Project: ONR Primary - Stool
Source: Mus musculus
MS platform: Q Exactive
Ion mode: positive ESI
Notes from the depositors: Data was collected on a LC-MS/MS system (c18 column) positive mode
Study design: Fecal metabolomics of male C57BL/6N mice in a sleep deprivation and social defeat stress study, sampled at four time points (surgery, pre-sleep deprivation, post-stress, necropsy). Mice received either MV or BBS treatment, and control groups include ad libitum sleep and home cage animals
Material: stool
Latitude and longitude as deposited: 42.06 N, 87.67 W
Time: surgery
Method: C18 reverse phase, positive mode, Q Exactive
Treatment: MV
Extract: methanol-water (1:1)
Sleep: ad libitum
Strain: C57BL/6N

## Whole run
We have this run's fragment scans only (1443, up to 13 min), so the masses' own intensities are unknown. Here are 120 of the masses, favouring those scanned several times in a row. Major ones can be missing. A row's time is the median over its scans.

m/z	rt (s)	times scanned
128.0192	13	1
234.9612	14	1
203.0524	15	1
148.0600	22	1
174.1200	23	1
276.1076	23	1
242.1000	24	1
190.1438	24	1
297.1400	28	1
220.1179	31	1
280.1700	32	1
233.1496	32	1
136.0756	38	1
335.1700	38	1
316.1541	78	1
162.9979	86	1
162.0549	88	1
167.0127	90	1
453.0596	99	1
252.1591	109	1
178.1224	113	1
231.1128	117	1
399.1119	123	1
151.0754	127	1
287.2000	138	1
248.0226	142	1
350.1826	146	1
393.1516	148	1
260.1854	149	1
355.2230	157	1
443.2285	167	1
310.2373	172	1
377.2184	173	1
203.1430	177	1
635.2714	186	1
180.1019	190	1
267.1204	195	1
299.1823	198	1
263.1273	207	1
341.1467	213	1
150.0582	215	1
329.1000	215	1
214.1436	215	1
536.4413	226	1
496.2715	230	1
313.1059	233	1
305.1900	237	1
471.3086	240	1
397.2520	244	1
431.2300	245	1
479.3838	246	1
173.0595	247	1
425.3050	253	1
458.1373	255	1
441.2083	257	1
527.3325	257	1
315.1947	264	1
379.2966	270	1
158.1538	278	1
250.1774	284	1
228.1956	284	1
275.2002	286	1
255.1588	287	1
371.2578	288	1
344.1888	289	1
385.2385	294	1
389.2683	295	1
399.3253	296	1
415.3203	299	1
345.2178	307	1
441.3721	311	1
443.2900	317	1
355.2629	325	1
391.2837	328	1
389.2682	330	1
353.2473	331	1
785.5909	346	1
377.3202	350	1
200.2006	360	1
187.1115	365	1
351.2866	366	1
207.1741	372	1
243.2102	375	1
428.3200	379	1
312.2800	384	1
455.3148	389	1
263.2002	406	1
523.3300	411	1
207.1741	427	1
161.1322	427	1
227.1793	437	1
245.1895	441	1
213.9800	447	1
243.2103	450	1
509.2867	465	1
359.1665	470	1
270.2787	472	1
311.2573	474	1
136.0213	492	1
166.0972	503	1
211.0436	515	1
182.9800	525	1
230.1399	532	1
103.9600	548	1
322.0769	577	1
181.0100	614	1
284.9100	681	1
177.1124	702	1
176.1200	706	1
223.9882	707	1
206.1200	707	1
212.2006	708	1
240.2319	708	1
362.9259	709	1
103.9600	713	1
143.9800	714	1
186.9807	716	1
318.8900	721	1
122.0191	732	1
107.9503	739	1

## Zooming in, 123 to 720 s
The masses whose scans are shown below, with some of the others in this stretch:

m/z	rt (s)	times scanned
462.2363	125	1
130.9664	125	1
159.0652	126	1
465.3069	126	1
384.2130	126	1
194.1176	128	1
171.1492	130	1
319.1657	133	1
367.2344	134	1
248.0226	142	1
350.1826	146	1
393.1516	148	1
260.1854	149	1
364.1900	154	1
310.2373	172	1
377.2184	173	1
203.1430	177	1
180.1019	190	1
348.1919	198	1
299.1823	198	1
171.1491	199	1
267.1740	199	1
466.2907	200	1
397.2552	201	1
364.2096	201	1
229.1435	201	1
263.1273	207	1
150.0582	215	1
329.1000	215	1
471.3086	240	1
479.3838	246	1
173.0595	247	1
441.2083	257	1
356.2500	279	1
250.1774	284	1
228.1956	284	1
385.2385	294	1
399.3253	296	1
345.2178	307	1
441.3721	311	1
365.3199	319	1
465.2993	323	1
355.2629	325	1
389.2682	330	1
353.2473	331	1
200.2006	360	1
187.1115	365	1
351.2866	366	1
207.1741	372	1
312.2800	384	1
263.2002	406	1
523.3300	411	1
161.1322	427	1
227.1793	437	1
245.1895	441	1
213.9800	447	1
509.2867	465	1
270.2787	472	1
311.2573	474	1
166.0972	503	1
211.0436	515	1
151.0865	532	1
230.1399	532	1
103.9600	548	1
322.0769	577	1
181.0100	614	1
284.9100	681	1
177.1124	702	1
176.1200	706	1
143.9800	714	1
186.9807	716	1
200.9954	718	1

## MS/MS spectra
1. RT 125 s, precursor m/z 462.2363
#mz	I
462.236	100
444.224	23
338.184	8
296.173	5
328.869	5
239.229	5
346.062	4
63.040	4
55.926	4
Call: Tentative formulas, best first: C21H37ClN3O6+, score 0.11.

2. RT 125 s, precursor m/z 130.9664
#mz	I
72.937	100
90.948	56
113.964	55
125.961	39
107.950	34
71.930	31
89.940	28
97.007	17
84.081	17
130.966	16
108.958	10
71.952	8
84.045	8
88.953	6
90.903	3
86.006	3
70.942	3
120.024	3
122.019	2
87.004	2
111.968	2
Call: Reads as inorganic or metal-containing ion.

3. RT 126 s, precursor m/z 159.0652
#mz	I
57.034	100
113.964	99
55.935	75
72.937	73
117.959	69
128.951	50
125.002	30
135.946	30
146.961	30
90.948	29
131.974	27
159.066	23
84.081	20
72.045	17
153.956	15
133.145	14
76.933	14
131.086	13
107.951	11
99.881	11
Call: Small ions: 57.034 C3H5O+.

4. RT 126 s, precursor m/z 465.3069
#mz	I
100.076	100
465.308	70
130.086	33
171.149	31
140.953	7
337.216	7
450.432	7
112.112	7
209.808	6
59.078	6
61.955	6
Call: Likely formula C24H40N4O5 ([M+H]+, ion C24H41N4O5+). This scan alone may not settle the call.
Peak assignments: 100.076 C5H10NO+; 112.112 C7H14N+; 130.086 C6H12NO2+; 171.149 C9H19N2O+; 465.308 C24H41N4O5+ (precursor)

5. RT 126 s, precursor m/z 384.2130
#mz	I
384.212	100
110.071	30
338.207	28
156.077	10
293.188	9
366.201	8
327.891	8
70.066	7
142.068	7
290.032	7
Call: Best ion formula, uncertain: C18H30N3O6+. This scan alone may not settle the call.
Peak assignments: 70.066 C4H8N+; 110.071 C5H8N3+; 156.077 C6H10N3O2+; 338.207 C17H28N3O4+ (loss of CH2O2); 366.201 C18H28N3O5+ (loss of H2O); 384.212 C18H30N3O6+ (precursor)
Possible structures for C18H29N3O6 [M+H]+ (probability): CCCNC(=O)C1OC1C(=O)NC(C(=O)N1CCCC1C(=O)O)C(C)CC 0.12; not listed 0.88

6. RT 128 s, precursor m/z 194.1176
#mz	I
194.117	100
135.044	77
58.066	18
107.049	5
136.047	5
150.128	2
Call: [M]+ of C11H16NO2; a weak lead is (4-carboxyphenyl)methyl-trimethylazanium, C[N+](C)(C)Cc1ccc(C(=O)O)cc1 or something close to it.
Peak assignments: 58.066 C3H8N+; 107.049 C7H7O+ (loss of C4H9NO); 135.044 C8H7O2+ (loss of C3H9N); 194.117 C11H16NO2+ (precursor)
Possible structures for C11H16NO2 [M]+ (probability): (4-carboxyphenyl)methyl-trimethylazanium, C[N+](C)(C)Cc1ccc(C(=O)O)cc1 0.50; (3-carboxyphenyl)methyl-trimethylazanium, C[N+](C)(C)Cc1cccc(C(=O)O)c1 0.06; not listed 0.44

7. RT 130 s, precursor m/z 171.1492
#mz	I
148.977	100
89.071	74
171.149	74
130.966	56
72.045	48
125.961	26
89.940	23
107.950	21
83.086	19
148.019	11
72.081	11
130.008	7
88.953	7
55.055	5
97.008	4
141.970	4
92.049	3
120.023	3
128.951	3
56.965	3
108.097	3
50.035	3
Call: Best ion formula, uncertain: C9H19N2O+. Much of the strong signal is not assigned to this ion.

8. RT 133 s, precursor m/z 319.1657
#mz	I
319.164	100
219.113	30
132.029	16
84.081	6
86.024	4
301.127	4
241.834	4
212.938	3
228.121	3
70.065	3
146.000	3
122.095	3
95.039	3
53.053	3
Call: Best ion formula, uncertain: C17H23N2O4+.
Peak assignments: 70.065 C4H8N+; 84.081 C5H10N+; 86.024 C3H4NO2+; 132.029 C4H6NO4+; 219.113 C12H15N2O2+; 319.164 C17H23N2O4+ (precursor)

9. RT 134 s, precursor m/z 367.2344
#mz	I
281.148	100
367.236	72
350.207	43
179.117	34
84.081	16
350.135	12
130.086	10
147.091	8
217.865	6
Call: Likely formula C18H30N4O4 ([M+H]+, ion C18H31N4O4+). This scan alone may not settle the call.
Peak assignments: 84.081 C5H10N+; 130.086 C6H12NO2+; 147.091 C9H11N2+; 179.117 C10H15N2O+; 281.148 C14H21N2O4+ (loss of C4H10N2); 350.207 C18H28N3O4+ (loss of NH3); 367.236 C18H31N4O4+ (precursor)

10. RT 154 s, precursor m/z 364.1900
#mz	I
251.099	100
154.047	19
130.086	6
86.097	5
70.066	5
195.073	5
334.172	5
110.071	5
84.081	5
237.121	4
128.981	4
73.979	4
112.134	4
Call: Small ions: 130.086 C6H12NO2+, 86.097 C5H12N+, 70.066 C4H8N+.

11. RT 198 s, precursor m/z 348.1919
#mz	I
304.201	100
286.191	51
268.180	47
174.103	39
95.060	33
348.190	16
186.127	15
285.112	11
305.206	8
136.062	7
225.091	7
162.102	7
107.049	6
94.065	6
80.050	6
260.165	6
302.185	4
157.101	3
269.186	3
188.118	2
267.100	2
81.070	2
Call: Neutral losses: CO2 to 304.201. Tentative formulas, best first: C18H26N3O4+, score 0.78. The first would be C18H25N3O4 as [M+H]+. Under C18H26N3O4+: fragments: 304.201 C17H26N3O2+, 286.191 C17H24N3O+, 268.180 C17H22N3+, 260.165 C16H22NO2+, 225.091 C15H13O2+, 186.127 C13H16N+, 174.103 C10H12N3+, 162.102 C9H12N3+, 107.049 C7H7O+, 95.060 C5H7N2+, 94.065 C6H8N+, 80.050 C5H6N+.

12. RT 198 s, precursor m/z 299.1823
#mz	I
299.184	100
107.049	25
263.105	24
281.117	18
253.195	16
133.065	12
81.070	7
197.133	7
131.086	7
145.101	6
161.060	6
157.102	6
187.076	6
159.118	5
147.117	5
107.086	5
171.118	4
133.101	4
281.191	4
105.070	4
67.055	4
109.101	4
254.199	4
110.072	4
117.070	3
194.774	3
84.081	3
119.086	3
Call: Small ions: 157.102 C12H13+, 147.117 C11H15+, 145.101 C11H13+, 133.101 C10H13+, 131.086 C10H11+, 119.086 C9H11+, 117.070 C9H9+, 109.101 C8H13+, 107.086 C8H11+, 105.070 C8H9+, 84.081 C5H10N+, 81.070 C6H9+, 67.055 C5H7+.

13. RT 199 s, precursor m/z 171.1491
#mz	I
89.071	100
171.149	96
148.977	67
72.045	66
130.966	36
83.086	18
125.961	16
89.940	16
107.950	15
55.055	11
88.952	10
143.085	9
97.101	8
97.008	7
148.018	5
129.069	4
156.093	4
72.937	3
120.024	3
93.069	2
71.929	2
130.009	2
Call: [M+H]+ of C9H18N2O; best candidate, uncertain: 3-Cyclohexyl-1,1-dimethylurea, CN(C)C(=O)NC1CCCCC1.
Peak assignments: 55.055 C4H7+; 72.045 C3H6NO+ (loss of C6H13N); 83.086 C6H11+ (loss of C3H8N2O); 89.071 C3H9N2O+ (loss of C6H10); 97.101 C7H13+ (loss of C2H6N2O); 171.149 C9H19N2O+ (precursor)
Possible structures for C9H18N2O [M+H]+ (probability): 3-Cyclohexyl-1,1-dimethylurea, CN(C)C(=O)NC1CCCCC1 0.60; not listed 0.40

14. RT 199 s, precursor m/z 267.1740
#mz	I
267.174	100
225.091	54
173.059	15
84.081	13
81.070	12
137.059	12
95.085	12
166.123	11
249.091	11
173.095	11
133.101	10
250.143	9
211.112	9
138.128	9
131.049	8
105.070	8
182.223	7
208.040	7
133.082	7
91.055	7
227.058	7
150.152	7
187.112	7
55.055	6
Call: Neutral losses: C4H8 to 211.112. Small ions: 133.101 C10H13+, 105.070 C8H9+, 95.085 C7H11+, 91.055 C7H7+, 81.070 C6H9+, 55.055 C4H7+.

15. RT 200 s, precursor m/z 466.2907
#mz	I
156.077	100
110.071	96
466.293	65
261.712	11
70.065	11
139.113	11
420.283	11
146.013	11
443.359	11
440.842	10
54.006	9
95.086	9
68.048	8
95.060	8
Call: Likely formula C24H39N3O6 ([M+H]+, ion C24H40N3O6+). Class: Carboxylic acids and derivatives. This scan alone may not settle the call.
Peak assignments: 70.065 C4H8N+; 95.060 C5H7N2+; 95.086 C7H11+; 110.071 C5H8N3+; 156.077 C6H10N3O2+; 466.293 C24H40N3O6+ (precursor)

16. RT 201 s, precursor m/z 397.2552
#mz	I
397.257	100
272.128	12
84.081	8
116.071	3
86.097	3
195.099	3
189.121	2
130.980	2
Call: Small ions: 116.071 C5H10NO2+, 86.097 C5H12N+, 84.081 C5H10N+.

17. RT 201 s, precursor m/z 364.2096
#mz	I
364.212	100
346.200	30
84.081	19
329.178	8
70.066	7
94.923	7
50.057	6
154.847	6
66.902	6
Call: Neutral losses: H2O to 346.200. Small ions: 84.081 C5H10N+, 70.066 C4H8N+.

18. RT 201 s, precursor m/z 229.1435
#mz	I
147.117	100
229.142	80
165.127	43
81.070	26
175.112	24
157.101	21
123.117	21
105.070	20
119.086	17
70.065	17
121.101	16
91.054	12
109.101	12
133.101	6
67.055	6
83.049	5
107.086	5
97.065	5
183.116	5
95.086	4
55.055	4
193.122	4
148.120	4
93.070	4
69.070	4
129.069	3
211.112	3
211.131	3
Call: Neutral losses: 3 H2O to 175.112, CH2O2 + H2O to 165.127. Small ions: 165.127 C11H17O+, 123.117 C9H15+, 121.101 C9H13+, 109.101 C8H13+, 107.086 C8H11+, 97.065 C6H9O+, 83.049 C5H7O+, 81.070 C6H9+, 70.065 C4H8N+, 67.055 C5H7+.

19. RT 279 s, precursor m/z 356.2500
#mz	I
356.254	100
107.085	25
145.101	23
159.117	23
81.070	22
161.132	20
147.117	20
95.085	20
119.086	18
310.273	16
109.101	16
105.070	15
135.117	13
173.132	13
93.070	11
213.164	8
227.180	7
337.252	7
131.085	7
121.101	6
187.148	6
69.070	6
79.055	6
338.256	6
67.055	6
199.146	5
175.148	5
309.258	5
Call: Small ions: 147.117 C11H15+, 145.101 C11H13+, 135.117 C10H15+, 131.085 C10H11+, 121.101 C9H13+, 119.086 C9H11+, 109.101 C8H13+, 107.085 C8H11+, 105.070 C8H9+, 95.085 C7H11+, 93.070 C7H9+, 81.070 C6H9+, 79.055 C6H7+, 69.070 C5H9+, 67.055 C5H7+.

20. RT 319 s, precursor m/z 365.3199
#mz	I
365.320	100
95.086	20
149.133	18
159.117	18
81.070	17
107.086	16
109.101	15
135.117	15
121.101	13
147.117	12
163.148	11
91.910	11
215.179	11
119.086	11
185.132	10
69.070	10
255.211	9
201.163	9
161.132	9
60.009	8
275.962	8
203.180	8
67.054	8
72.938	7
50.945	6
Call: Best ion formula, uncertain: C27H41+.
Peak assignments: 67.054 C5H7+; 69.070 C5H9+; 81.070 C6H9+; 95.086 C7H11+; 107.086 C8H11+; 109.101 C8H13+; 119.086 C9H11+; 121.101 C9H13+; 135.117 C10H15+; 147.117 C11H15+; 149.133 C11H17+; 159.117 C12H15+; 161.132 C12H17+; 163.148 C12H19+; 185.132 C14H17+; 201.163 C15H21+; 215.179 C16H23+; 255.211 C19H27+; 365.320 C27H41+ (precursor)

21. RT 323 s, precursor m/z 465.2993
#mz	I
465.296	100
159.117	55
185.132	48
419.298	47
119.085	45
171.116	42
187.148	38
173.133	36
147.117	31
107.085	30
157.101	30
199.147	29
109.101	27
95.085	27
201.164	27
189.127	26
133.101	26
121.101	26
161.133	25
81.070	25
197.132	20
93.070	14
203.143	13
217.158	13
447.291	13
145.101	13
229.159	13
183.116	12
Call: Small ions: 173.133 C13H17+, 171.116 C13H15+, 161.133 C12H17+, 159.117 C12H15+, 157.101 C12H13+, 147.117 C11H15+, 145.101 C11H13+, 133.101 C10H13+, 121.101 C9H13+, 119.085 C9H11+, 109.101 C8H13+, 107.085 C8H11+, 95.085 C7H11+, 93.070 C7H9+, 81.070 C6H9+.

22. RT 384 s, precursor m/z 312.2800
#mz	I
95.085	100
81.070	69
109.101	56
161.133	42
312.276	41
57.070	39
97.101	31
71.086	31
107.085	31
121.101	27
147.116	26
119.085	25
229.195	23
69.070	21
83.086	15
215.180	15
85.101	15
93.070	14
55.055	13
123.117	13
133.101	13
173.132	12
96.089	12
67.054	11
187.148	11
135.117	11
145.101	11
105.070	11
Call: Small ions: 109.101 C8H13+, 107.085 C8H11+, 105.070 C8H9+, 97.101 C7H13+, 95.085 C7H11+, 93.070 C7H9+, 85.101 C6H13+, 83.086 C6H11+, 81.070 C6H9+, 71.086 C5H11+, 69.070 C5H9+, 67.054 C5H7+, 57.070 C4H9+, 55.055 C4H7+.

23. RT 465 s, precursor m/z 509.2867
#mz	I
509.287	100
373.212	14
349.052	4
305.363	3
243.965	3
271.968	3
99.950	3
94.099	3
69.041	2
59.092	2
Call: Best ion formula, uncertain: C29H42NaO6+.

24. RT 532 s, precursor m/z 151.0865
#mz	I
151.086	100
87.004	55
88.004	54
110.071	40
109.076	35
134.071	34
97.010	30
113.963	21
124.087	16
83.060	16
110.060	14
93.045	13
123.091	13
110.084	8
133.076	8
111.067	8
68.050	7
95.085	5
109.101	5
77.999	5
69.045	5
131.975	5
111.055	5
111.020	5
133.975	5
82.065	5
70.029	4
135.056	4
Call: Best ion formula, uncertain: C8H11N2O+.

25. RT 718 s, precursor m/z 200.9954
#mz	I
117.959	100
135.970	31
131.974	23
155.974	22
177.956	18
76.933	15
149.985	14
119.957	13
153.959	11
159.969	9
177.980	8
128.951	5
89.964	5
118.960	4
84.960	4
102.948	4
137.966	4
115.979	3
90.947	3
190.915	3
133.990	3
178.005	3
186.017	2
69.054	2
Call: Reads as inorganic or metal-containing ion.

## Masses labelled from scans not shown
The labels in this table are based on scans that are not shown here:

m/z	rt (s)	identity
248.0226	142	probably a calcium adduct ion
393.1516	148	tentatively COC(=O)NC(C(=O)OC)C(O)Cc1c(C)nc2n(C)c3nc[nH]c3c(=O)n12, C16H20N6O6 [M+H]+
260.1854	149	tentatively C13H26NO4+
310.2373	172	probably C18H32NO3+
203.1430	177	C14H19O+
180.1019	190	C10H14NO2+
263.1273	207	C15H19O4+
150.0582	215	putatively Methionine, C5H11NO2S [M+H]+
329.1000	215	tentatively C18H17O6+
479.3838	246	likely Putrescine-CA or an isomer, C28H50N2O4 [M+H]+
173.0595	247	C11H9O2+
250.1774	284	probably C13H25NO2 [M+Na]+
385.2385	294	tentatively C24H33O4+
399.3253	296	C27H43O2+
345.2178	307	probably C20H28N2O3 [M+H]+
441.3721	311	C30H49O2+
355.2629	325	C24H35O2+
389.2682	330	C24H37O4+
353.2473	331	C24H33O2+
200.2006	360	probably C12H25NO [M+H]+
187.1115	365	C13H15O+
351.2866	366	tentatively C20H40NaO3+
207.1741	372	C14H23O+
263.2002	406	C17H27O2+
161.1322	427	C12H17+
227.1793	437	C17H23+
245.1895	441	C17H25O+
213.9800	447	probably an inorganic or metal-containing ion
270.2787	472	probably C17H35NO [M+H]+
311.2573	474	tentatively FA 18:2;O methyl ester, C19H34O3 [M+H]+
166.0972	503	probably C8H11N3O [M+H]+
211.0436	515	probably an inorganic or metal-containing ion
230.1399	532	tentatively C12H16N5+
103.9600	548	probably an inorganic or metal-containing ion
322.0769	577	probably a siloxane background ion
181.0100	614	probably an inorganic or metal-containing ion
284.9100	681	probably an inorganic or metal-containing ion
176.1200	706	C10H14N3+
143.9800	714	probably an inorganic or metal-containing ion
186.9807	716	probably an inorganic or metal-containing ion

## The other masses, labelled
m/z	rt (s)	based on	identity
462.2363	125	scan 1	no label
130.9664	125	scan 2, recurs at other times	probably an inorganic or metal-containing ion (perhaps background, or a peak's tail)
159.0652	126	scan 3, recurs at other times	no label (perhaps background, or a peak's tail)
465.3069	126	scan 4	probably C24H40N4O5 [M+H]+
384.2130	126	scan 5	tentatively C18H30N3O6+
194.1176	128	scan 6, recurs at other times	tentatively (4-carboxyphenyl)methyl-trimethylazanium or an isomer, C11H16NO2 [M]+, usually a lab contaminant (perhaps background, or a peak's tail)
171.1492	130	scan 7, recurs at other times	tentatively C9H19N2O+ (the spectrum may be mixed) (perhaps background, or a peak's tail)
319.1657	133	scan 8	tentatively C17H23N2O4+
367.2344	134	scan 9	probably C18H30N4O4 [M+H]+
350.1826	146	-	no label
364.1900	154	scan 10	no label
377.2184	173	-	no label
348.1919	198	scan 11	no label
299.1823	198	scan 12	no label
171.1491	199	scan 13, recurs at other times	tentatively 3-Cyclohexyl-1,1-dimethylurea, C9H18N2O [M+H]+ (perhaps background, or a peak's tail)
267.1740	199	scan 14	no label
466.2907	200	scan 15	probably C24H39N3O6 [M+H]+
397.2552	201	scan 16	no label
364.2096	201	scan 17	no label
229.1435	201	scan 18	no label
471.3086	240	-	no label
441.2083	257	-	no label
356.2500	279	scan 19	no label
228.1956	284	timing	probably [M+H]+ of the molecule that gives 250.1774 (C13H25NO2)
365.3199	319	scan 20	tentatively C27H41+
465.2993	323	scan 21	no label
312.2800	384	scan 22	no label
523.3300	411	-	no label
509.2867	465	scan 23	tentatively C29H42NaO6+
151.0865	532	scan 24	tentatively C8H11N2O+
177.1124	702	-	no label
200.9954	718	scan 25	probably an inorganic or metal-containing ion

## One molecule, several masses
- At 284 s, 2 masses probably come from one molecule, C13H25NO2: 250.1774 [M+Na]+ and 228.1956 [M+H]+.